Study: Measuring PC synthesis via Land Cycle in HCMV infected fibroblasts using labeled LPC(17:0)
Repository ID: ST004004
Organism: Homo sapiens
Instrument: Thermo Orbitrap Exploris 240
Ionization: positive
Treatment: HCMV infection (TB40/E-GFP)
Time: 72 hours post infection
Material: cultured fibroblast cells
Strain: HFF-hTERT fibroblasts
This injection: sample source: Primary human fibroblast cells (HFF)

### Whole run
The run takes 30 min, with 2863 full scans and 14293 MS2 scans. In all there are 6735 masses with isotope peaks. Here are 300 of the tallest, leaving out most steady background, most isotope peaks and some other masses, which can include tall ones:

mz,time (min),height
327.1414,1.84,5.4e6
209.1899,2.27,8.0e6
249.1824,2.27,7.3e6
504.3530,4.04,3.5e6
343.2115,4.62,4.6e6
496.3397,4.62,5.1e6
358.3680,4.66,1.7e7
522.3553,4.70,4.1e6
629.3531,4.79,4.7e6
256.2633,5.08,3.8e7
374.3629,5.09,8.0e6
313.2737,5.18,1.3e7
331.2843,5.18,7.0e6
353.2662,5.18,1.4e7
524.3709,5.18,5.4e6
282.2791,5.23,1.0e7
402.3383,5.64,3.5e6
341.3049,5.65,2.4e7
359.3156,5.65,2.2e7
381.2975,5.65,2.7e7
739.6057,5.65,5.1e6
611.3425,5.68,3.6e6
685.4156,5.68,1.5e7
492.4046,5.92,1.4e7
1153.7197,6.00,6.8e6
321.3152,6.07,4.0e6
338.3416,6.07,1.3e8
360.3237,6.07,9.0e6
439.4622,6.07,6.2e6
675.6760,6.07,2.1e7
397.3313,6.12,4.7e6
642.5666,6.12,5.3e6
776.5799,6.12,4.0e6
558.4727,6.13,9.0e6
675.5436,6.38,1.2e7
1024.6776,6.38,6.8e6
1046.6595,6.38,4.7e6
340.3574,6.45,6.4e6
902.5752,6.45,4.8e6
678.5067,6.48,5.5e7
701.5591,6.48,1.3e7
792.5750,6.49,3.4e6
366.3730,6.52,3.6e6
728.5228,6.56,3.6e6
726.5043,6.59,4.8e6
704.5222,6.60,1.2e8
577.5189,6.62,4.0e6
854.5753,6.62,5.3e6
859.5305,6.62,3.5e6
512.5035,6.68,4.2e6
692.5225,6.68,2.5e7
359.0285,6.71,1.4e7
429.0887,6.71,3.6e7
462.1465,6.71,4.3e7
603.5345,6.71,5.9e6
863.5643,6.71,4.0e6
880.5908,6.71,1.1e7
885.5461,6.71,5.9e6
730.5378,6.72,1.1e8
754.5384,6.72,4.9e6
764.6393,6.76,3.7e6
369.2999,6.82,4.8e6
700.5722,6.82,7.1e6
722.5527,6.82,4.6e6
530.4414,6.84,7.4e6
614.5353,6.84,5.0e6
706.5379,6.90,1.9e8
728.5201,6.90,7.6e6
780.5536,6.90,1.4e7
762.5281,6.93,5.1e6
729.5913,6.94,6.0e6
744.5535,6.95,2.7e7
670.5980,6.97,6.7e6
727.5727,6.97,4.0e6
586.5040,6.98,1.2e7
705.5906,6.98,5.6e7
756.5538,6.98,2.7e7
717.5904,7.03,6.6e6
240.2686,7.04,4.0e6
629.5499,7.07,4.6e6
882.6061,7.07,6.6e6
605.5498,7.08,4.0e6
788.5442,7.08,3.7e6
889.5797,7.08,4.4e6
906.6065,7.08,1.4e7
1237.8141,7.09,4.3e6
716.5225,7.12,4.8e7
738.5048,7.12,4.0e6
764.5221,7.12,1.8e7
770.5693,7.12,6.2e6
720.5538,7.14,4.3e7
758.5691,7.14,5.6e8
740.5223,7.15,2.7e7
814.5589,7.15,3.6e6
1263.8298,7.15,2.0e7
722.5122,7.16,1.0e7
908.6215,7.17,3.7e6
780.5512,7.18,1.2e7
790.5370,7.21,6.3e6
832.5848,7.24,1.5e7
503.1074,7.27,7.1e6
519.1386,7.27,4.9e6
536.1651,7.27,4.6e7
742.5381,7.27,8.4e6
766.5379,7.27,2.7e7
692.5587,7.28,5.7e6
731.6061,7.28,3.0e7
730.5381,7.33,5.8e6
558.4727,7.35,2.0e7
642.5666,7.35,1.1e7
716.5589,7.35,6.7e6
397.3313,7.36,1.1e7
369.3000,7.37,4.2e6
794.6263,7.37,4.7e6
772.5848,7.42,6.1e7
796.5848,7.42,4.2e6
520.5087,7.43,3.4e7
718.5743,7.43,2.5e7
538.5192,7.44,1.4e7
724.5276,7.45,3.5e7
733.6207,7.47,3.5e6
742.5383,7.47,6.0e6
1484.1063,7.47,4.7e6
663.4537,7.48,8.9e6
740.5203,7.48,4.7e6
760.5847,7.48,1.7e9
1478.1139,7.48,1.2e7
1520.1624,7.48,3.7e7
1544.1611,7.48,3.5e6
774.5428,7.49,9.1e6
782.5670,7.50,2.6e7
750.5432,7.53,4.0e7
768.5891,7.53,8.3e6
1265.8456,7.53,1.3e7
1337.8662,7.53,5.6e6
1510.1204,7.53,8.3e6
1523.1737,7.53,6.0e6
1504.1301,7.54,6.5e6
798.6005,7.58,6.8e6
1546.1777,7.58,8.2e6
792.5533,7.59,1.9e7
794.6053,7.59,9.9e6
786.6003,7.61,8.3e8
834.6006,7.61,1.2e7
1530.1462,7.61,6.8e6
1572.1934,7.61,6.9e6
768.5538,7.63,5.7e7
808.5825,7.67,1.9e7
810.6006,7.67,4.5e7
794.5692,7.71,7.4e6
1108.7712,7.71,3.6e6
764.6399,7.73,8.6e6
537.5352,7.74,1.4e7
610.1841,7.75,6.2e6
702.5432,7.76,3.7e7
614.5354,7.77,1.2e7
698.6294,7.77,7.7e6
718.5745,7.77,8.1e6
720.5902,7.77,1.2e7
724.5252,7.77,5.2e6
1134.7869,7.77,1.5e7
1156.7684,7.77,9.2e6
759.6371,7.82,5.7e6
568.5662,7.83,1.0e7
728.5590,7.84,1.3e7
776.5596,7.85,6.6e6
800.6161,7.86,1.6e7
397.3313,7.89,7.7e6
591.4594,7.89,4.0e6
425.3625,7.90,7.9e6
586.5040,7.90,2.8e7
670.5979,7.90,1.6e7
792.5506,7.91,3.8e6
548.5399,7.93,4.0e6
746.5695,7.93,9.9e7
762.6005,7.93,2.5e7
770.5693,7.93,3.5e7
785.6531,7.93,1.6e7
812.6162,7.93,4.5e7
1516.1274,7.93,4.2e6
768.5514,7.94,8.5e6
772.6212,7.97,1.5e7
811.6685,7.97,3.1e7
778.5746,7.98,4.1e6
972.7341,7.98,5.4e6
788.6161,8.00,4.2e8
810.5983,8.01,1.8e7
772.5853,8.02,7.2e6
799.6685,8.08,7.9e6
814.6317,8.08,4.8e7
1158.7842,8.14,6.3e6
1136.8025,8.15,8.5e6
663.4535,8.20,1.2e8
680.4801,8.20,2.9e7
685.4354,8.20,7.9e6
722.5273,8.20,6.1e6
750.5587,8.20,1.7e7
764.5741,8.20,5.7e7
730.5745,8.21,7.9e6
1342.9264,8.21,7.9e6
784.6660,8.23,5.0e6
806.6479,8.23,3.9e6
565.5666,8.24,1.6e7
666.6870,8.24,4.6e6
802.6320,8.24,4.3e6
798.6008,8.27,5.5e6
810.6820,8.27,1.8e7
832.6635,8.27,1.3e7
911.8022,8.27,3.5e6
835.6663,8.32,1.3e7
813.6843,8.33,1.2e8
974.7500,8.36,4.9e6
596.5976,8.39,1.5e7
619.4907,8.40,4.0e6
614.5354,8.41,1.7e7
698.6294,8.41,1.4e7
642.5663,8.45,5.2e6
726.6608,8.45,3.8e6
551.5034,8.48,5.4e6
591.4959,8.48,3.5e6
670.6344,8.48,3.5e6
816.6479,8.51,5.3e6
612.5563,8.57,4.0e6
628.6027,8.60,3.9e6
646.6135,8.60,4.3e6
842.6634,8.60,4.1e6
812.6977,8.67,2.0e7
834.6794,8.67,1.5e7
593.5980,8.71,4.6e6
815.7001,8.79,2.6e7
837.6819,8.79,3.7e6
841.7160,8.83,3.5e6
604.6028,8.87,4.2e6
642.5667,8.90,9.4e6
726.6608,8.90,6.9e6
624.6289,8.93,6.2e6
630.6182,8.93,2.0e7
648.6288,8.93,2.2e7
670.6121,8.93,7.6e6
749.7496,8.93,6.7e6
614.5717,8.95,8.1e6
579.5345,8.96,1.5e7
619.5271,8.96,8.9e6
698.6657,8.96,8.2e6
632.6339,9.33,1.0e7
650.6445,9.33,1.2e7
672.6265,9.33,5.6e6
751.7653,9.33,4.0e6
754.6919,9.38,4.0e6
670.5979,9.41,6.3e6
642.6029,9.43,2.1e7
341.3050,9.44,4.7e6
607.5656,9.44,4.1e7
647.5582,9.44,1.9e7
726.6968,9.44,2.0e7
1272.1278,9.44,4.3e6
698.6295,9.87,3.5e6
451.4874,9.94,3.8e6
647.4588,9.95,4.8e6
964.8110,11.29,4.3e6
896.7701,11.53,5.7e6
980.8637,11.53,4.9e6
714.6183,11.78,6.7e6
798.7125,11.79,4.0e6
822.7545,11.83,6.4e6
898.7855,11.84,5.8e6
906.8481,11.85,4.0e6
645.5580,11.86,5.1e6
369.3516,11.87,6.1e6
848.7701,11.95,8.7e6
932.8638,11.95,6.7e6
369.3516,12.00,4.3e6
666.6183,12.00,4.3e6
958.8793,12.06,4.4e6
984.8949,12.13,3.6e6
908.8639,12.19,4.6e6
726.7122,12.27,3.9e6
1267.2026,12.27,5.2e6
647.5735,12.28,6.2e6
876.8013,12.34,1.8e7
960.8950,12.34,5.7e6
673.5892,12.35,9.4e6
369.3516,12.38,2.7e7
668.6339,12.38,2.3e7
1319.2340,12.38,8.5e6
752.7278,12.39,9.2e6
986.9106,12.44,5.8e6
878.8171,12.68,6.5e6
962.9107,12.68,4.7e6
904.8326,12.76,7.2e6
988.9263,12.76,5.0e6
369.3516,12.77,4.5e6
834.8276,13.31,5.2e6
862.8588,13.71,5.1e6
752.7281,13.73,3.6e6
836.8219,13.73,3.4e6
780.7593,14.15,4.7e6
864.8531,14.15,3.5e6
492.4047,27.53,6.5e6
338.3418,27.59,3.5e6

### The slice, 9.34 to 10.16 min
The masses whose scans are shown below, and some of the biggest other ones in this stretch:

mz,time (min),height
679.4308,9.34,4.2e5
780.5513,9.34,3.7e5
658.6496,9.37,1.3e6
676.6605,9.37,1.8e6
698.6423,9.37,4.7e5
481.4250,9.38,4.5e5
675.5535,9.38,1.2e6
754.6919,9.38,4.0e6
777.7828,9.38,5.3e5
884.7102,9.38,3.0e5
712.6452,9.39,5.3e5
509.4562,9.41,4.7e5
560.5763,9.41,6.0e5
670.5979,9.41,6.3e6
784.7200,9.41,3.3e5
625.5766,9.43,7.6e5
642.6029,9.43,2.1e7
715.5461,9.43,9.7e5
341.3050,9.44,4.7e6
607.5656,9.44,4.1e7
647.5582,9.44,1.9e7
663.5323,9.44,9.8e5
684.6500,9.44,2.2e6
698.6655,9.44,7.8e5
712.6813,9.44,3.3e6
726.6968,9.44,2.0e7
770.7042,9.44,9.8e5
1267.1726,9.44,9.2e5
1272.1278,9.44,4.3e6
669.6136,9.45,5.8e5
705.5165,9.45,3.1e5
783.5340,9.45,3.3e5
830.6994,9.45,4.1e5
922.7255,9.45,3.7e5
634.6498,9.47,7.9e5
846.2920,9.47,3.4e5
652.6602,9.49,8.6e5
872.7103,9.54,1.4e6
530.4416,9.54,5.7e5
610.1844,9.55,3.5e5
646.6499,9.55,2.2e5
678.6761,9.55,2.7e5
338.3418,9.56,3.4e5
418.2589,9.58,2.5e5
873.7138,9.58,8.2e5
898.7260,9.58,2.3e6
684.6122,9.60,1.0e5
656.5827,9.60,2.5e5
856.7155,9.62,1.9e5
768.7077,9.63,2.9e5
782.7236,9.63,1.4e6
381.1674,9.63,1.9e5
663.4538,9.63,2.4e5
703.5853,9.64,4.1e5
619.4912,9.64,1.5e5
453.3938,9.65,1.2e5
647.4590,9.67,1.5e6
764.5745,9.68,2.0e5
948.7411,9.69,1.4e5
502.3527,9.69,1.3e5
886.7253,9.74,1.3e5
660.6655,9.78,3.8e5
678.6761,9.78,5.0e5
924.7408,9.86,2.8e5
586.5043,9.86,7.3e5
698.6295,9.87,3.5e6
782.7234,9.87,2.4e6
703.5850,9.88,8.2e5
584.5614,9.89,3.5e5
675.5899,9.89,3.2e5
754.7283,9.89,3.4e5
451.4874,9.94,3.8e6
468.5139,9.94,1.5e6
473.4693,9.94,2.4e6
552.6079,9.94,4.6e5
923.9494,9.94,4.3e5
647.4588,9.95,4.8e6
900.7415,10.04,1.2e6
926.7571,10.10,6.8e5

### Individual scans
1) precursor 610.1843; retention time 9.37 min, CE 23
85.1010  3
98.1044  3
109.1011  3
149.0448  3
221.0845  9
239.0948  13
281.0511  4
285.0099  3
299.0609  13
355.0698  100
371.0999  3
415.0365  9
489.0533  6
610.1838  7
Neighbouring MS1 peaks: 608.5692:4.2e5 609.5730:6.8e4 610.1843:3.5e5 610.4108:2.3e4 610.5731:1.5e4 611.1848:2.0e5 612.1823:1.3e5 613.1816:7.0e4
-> Reads as siloxane background ion. Estimated probability 0.95.

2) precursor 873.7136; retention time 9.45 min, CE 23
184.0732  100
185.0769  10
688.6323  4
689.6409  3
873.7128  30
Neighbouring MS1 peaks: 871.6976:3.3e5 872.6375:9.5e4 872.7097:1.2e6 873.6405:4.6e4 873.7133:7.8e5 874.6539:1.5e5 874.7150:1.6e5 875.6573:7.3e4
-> [M+H]+ of PC 42:1, C50H98NO8P. What was isolated is the M+1 isotope of that ion. Estimated probability 0.93.

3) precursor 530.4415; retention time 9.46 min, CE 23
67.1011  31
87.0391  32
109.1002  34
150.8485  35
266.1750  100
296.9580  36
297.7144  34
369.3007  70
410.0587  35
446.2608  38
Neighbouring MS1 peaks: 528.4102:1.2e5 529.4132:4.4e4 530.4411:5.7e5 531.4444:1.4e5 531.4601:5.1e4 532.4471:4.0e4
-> Best ion formula, uncertain: C30H60NO6+. Some main peaks are unassigned, so the spectrum may be mixed.

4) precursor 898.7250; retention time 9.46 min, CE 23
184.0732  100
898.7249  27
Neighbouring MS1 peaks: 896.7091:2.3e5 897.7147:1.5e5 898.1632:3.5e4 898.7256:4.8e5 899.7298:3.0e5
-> Ion C52H101NO8P+, likely [M+H]+ of C52H100NO8P; structure open. Estimated probability 0.97. Class: Glycerophospholipids.
Peaks:
- 184.0732 C5H15NO4P+
- 898.7249 precursor

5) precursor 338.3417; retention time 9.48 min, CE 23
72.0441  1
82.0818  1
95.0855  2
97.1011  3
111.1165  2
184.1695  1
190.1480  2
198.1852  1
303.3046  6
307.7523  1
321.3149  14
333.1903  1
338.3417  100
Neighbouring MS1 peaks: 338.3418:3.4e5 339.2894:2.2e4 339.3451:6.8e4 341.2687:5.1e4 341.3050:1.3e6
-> A weak lead: FA 22:1 amide, C22H43NO, [M+H]+. Estimated probability 0.68.
Peaks:
- 72.0441 C3H6NO+
- 95.0855 C7H11+
- 97.1011 C7H13+
- 111.1165 C8H15+
- 184.1695 C11H22NO+
- 198.1852 C12H24NO+
- 303.3046 C22H39+ (H2O + NH3 lost)
- 321.3149 C22H41O+ (NH3 lost)
- 338.3417 precursor

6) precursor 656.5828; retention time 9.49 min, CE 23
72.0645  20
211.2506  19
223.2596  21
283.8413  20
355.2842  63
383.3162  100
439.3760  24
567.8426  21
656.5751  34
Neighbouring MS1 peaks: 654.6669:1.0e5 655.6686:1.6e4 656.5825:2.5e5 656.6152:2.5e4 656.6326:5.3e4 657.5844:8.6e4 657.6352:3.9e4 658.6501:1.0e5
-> Level 3: TG 36:0 | C39H74O6 | [M+NH4]+. Only the total of carbons and double bonds is known.
Peaks:
- 355.2842 C21H39O4+
- 383.3162 C23H43O4+
- 656.5751 precursor

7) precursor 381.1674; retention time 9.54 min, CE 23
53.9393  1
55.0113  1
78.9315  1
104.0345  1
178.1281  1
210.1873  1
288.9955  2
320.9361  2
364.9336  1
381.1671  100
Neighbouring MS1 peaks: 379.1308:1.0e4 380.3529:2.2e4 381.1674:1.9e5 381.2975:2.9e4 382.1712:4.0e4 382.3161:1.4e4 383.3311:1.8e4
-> Best ion formula, uncertain: C21H26NaO5+. Another ion of the same compound would help confirm this.

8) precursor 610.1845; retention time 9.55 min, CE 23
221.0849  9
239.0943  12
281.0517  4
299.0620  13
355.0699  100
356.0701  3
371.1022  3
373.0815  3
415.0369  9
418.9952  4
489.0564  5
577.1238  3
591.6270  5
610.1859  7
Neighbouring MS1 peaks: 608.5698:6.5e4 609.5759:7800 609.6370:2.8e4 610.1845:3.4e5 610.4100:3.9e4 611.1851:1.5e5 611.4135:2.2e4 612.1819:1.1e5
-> Reads as siloxane background ion. Estimated probability 0.95.

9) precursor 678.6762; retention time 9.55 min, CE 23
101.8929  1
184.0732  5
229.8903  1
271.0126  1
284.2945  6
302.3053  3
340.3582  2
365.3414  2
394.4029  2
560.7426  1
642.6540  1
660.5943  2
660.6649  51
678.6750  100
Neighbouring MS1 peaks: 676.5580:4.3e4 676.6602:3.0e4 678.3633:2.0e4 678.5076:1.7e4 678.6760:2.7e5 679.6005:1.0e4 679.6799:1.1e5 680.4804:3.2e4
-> Ion C44H88NO3+, likely [M+H]+ of C44H87NO3; structure open. Estimated probability 0.97.
Peaks:
- 284.2945 C18H38NO+
- 302.3053 C18H40NO2+
- 340.3582 C22H46NO+
- 660.6649 C44H86NO2+ (H2O lost)
- 678.6750 precursor

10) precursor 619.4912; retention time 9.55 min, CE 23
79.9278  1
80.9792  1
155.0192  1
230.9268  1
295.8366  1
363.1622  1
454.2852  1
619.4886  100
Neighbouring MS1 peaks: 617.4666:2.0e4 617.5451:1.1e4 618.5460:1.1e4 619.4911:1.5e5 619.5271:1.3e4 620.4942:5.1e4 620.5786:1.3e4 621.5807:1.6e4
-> Composition C36H68NaO6+; not identified further. Another ion of the same compound would help confirm this.

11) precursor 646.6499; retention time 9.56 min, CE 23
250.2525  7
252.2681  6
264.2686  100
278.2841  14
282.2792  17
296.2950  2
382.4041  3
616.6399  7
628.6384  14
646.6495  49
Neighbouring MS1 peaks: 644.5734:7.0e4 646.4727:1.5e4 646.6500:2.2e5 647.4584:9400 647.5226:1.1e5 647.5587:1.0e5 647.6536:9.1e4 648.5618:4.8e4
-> Composition C43H84NO2+; not identified further. Estimated probability 0.99. Class: Sphingolipids.
Peaks:
- 250.2525 C17H32N+
- 252.2681 C17H34N+
- 264.2686 C18H34N+
- 278.2841 C19H36N+
- 282.2792 C18H36NO+
- 616.6399 C42H82NO+ (CH2O lost)
- 628.6384 C43H82NO+ (H2O lost)
- 646.6495 precursor

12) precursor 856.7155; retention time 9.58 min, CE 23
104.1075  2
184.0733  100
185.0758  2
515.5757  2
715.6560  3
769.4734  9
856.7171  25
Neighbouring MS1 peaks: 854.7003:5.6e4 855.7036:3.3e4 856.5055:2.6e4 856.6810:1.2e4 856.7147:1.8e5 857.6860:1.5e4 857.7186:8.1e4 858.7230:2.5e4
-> Level 3: PC O-42:2 | C50H98NO7P | [M+H]+.
Peaks:
- 184.0733 C5H15NO4P+
- 856.7171 precursor

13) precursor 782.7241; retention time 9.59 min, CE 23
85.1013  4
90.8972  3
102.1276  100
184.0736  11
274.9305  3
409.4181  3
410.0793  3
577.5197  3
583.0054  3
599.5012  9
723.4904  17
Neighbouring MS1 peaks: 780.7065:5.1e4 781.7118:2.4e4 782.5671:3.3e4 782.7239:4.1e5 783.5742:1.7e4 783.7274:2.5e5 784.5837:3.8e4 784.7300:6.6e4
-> Composition C48H96NO6+; not identified further. Estimated probability 0.95.
Peaks:
- 85.1013 C6H13+

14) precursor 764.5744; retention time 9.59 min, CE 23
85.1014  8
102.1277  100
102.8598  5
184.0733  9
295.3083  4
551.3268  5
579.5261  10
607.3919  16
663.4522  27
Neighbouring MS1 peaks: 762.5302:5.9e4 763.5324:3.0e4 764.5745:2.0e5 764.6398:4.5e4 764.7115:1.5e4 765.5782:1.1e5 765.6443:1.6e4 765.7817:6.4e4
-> No formula scored well. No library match.

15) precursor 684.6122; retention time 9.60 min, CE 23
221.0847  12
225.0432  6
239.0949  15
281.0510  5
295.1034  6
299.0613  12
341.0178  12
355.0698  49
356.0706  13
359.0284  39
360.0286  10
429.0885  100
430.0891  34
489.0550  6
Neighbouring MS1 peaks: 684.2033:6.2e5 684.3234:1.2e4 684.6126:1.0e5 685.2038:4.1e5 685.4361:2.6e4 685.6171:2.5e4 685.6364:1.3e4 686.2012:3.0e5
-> Reads as siloxane background ion. Estimated probability 0.95. The spectrum may be mixed.

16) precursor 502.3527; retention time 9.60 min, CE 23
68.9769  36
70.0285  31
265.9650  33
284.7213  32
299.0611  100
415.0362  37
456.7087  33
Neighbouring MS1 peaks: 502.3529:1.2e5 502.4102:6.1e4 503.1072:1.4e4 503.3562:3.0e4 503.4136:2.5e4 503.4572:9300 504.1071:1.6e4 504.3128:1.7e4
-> Reads as siloxane background ion. A better scan would help confirm this. Estimated probability 0.93.

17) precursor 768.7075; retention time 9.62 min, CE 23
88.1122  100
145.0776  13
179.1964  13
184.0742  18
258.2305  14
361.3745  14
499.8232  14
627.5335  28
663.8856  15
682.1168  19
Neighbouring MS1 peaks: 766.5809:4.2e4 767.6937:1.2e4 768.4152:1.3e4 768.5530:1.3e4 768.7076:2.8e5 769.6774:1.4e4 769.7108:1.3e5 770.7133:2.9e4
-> Best ion formula, uncertain: C47H94NO6+.

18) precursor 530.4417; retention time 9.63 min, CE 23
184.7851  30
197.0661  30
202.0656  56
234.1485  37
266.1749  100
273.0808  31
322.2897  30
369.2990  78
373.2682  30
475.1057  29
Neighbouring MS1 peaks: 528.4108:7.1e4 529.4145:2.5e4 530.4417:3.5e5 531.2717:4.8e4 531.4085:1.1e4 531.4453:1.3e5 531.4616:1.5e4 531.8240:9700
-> Best ion formula, uncertain: C30H60NO6+.

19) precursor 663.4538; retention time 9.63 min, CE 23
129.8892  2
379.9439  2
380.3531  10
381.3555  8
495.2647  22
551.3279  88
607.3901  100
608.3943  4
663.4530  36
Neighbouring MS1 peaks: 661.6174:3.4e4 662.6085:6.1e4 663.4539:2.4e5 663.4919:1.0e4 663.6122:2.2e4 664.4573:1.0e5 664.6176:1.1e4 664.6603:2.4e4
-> Likely Tris(2,4-di-tert-butylphenyl)phosphate, CC(C)(C)c1ccc(OP(=O)(Oc2ccc(C(C)(C)C)cc2C(C)(C)C)Oc2ccc(C(C)(C)C)cc2C(C)(C)C)c(C(C)(C)C)c1 (C42H63O4P, [M+H]+). Estimated probability 0.78. Class: Organic phosphoric acids and derivatives.
Peaks:
- 495.2647 C30H40O4P+
- 551.3279 C34H48O4P+
- 607.3901 C38H56O4P+ (C4H8 lost)
- 663.4530 precursor
Structure candidates for C42H63O4P [M+H]+, most likely first:
- Tris(2,4-di-tert-butylphenyl)phosphate, CC(C)(C)c1ccc(OP(=O)(Oc2ccc(C(C)(C)C)cc2C(C)(C)C)Oc2ccc(C(C)(C)C)cc2C(C)(C)C)c(C(C)(C)C)c1 (78%)
- other (22%)

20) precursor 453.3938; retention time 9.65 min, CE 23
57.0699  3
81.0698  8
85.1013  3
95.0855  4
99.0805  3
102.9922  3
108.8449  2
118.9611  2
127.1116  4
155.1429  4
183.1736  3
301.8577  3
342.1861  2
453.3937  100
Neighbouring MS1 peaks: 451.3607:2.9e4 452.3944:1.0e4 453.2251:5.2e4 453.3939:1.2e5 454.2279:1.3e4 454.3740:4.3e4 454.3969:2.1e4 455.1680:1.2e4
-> Best ion formula, uncertain: C28H53O4+. Estimated probability 0.61.
Peaks:
- 57.0699 C4H9+
- 81.0698 C6H9+
- 85.1013 C6H13+
- 95.0855 C7H11+
- 99.0805 C6H11O+
- 127.1116 C8H15O+
- 155.1429 C10H19O+
- 183.1736 C12H23O+
- 453.3937 precursor
Structure candidates for C28H52O4 [M+H]+, most likely first:
- CCCCCCCCCCCOC(=O)C1CCCCC1C(=O)OCCCCCCC(C)C (9%)
- 1-O-decyl 2-O-(8-methylnonyl) cyclohexane-1,2-dicarboxylate, CCCCCCCCCCOC(=O)C1CCCCC1C(=O)OCCCCCCCC(C)C (4%)
- other (87%)

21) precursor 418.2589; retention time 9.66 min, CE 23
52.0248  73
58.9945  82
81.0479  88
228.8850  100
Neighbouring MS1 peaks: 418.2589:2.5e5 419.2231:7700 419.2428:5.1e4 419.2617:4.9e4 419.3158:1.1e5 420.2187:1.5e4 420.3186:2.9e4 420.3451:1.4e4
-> Best ion formula, uncertain: C24H36NO5+. A better scan would help confirm this. Some main peaks are unassigned, so the spectrum may be mixed.

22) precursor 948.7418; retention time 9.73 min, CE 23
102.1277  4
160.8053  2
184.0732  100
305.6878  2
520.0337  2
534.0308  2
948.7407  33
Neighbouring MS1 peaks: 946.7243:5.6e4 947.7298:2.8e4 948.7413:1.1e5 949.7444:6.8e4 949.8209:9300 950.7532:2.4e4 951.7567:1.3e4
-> Ion C56H103NO8P+, likely [M+H]+ of C56H102NO8P; structure open. Estimated probability 0.82.
Peaks:
- 102.1277 C6H16N+
- 184.0732 C5H15NO4P+
- 948.7407 precursor

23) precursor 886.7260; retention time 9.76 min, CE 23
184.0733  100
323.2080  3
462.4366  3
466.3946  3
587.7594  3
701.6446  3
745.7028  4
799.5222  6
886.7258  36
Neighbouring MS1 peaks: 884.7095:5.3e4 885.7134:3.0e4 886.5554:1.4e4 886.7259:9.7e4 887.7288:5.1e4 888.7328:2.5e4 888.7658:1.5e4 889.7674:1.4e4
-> Lipid: PC 43:1 (C51H100NO8P, [M+H]+).
Peaks:
- 184.0733 C5H15NO4P+
- 886.7258 precursor

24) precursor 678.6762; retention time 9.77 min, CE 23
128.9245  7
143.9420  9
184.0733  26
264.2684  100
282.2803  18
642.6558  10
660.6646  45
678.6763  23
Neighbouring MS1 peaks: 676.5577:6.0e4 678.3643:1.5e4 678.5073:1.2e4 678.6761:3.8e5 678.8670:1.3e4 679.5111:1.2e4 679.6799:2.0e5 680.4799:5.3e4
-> Fragments are those of a ceramide. Mass fits Cer 18:1;O2/26:0, C44H87NO3, as [M+H]+. Double-bond positions are not determined.
Peaks:
- 264.2684 C18H34N+
- 642.6558 C44H84NO+ (2 H2O lost)
- 660.6646 C44H86NO2+ (H2O lost)
- 678.6763 precursor

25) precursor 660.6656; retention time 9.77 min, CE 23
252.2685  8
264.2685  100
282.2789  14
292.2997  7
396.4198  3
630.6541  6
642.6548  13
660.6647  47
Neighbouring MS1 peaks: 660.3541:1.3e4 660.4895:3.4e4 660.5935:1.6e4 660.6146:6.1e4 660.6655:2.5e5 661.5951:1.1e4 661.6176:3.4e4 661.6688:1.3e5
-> Comes out with scan 24, and the two masses fit one molecule, C44H87NO3, as [M+H]+ there and [M+H-H2O]+ here. That would make the ion C44H86NO2+.
Peaks:
- 252.2685 C17H34N+
- 264.2685 C18H34N+
- 282.2789 C18H36NO+
- 292.2997 C20H38N+
- 630.6541 C43H84NO+ (CH2O lost)
- 642.6548 C44H84NO+ (H2O lost)
- 660.6647 precursor

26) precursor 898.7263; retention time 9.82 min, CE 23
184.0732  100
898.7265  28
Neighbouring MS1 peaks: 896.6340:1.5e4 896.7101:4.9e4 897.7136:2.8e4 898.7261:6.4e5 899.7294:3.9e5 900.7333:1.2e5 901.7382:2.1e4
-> Ion C52H101NO8P+, likely [M+H]+ of C52H100NO8P; structure open. Estimated probability 0.91. Class: Glycerophospholipids. A better scan would help confirm this.
Peaks:
- 184.0732 C5H15NO4P+
- 898.7265 precursor

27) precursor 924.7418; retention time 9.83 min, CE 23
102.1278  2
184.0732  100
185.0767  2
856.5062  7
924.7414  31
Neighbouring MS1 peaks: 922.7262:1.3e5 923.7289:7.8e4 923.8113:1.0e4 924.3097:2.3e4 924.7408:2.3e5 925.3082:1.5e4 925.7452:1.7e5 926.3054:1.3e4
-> PC 46:3, C54H102NO8P, [M+H]+; phosphatidylcholine by its class-specific fragments.
Peaks:
- 184.0732 C5H15NO4P+
- 924.7414 precursor

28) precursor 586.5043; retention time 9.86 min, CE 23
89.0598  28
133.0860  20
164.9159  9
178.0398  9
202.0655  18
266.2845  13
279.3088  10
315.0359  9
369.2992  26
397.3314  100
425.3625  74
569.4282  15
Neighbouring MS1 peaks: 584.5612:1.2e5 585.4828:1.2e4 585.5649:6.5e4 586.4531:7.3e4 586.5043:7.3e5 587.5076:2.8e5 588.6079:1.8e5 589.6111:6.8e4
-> Best ion formula, uncertain: C34H68NO6+.
Peaks:
- 266.2845 C18H36N+
- 369.2992 C22H41O4+
- 397.3314 C24H45O4+
- 425.3625 C26H49O4+

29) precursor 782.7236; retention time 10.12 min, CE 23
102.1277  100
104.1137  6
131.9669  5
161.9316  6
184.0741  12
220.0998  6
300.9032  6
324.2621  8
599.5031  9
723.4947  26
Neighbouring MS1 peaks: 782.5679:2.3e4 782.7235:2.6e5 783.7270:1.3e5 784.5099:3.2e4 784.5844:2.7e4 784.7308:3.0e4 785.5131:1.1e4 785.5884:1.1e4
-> Best ion formula, uncertain: C48H96NO6+. A better scan would help confirm this. Estimated probability 0.87.

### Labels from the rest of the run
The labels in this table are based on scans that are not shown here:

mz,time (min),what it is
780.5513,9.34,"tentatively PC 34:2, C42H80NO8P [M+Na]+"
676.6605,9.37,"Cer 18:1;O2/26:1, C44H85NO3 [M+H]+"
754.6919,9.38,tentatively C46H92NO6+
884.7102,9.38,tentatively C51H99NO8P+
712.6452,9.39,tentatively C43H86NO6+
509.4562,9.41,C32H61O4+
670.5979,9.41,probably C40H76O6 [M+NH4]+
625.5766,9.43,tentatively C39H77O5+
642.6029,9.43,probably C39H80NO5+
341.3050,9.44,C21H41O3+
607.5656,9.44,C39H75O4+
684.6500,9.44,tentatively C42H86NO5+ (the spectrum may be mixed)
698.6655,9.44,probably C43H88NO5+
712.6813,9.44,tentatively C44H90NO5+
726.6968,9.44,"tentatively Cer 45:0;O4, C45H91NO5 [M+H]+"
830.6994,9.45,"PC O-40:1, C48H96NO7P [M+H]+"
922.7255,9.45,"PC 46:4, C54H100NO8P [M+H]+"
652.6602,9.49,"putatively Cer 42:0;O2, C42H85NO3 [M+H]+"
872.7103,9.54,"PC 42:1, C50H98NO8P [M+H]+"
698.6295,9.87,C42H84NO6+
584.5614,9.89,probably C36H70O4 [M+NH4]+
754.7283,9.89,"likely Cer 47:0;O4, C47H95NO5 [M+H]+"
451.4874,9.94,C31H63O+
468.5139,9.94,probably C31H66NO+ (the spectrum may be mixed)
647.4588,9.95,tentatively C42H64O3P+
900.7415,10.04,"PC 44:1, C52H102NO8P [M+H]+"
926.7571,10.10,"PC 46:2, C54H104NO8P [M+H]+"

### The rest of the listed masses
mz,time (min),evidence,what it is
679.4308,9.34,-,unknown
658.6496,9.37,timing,probably [M+H-H2O]+ of the molecule that gives 676.6605 (Cer 18:1;O2/26:1)
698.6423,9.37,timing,probably [M+Na]+ of the molecule that gives 676.6605 (Cer 18:1;O2/26:1)
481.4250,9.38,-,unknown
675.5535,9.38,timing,probably [M+Na]+ of the molecule that gives 670.5979 (C40H76O6)
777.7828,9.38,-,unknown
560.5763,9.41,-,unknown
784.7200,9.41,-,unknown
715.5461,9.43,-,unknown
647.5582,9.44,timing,probably [M+Na]+ of the molecule that gives 642.6029 (C39H76O5)
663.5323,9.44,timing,probably [M+K]+ of the molecule that gives 642.6029 (C39H76O5)
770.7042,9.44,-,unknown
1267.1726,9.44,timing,probably [2M+NH4]+ of the molecule that gives 625.5766 (tentatively C39H76O5)
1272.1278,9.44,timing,probably [2M+Na]+ of the molecule that gives 642.6029 (C39H76O5)
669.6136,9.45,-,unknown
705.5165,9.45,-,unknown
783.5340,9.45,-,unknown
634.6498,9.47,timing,probably [M+H-H2O]+ of the molecule that gives 652.6602 (putatively Cer 42:0;O2)
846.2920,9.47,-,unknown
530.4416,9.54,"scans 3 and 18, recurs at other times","tentatively C30H60NO6+ (the spectrum may be mixed) (perhaps background, or a peak's tail)"
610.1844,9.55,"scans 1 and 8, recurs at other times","probably a siloxane background ion (perhaps background, or a peak's tail)"
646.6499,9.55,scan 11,C43H84NO2+
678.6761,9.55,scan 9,probably C44H87NO3 [M+H]+
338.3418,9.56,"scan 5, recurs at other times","tentatively FA 22:1 amide, C22H43NO [M+H]+, usually a lab contaminant (perhaps background, or a peak's tail)"
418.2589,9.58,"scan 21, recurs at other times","tentatively C24H36NO5+ (the spectrum may be mixed) (perhaps background, or a peak's tail)"
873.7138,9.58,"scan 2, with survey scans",probably an isotope peak of 872.7103
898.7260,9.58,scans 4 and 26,probably C52H100NO8P [M+H]+
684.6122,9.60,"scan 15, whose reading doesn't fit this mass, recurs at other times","unknown (perhaps background, or a peak's tail)"
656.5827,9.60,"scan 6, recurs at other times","TG 36:0, C39H74O6 [M+NH4]+ (perhaps background, or a peak's tail)"
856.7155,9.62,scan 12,"PC O-42:2, C50H98NO7P [M+H]+"
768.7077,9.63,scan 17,tentatively C47H94NO6+
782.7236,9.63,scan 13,C48H96NO6+
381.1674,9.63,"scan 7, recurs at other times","tentatively C21H26NaO5+ (perhaps background, or a peak's tail)"
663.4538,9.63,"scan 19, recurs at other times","likely Tris(2,4-di-tert-butylphenyl)phosphate, C42H63O4P [M+H]+, usually a lab contaminant (perhaps background, or a peak's tail)"
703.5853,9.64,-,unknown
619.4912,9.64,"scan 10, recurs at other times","probably C36H68NaO6+ (perhaps background, or a peak's tail)"
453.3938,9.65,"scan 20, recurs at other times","tentatively C28H53O4+ (perhaps background, or a peak's tail)"
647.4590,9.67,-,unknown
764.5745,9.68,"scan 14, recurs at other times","unknown (perhaps background, or a peak's tail)"
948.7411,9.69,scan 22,probably C56H102NO8P [M+H]+
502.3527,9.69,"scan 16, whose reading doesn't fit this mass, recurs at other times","unknown (perhaps background, or a peak's tail)"
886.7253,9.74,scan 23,"PC 43:1, C51H100NO8P [M+H]+"
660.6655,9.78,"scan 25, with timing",probably [M+H-H2O]+ of the molecule that gives 678.6761 (Cer 18:1;O2/26:0)
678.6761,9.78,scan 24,"Cer 18:1;O2/26:0, C44H87NO3 [M+H]+"
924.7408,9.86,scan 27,"PC 46:3, C54H102NO8P [M+H]+"
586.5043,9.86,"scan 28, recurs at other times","tentatively C34H68NO6+ (perhaps background, or a peak's tail)"
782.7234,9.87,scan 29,tentatively C48H96NO6+
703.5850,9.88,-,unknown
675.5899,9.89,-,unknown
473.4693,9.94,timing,probably [M+Na]+ of the molecule that gives 451.4874 (C31H62O)
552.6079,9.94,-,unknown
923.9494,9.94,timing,probably [2M+Na]+ of the molecule that gives 451.4874 (C31H62O)

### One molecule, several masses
- At 9.37 min, 3 masses probably come from one molecule, Cer 18:1;O2/26:1 (C44H85NO3): 676.6605 [M+H]+, 698.6423 [M+Na]+ and 658.6496 [M+H-H2O]+.
- At 9.41 min, 2 masses probably come from one molecule, C40H76O6: 670.5979 [M+NH4]+ and 675.5535 [M+Na]+.
- At 9.43 min, 4 masses probably come from one molecule, C39H76O5: 642.6029 [M+NH4]+, 647.5582 [M+Na]+, 663.5323 [M+K]+ and 1272.1278 [2M+Na]+.
- At 9.43 min, 2 masses probably come from one molecule, C39H76O5: 625.5766 [M+H]+ and 1267.1726 [2M+NH4]+.
- At 9.49 min, 2 masses probably come from one molecule, putatively Cer 42:0;O2 (C42H85NO3): 652.6602 [M+H]+ and 634.6498 [M+H-H2O]+.
- At 9.78 min, 2 masses probably come from one molecule, Cer 18:1;O2/26:0 (C44H87NO3): 678.6761 [M+H]+ and 660.6655 [M+H-H2O]+.
- At 9.94 min, 3 masses probably come from one molecule, C31H62O: 451.4874 [M+H]+, 473.4693 [M+Na]+ and 923.9494 [2M+Na]+.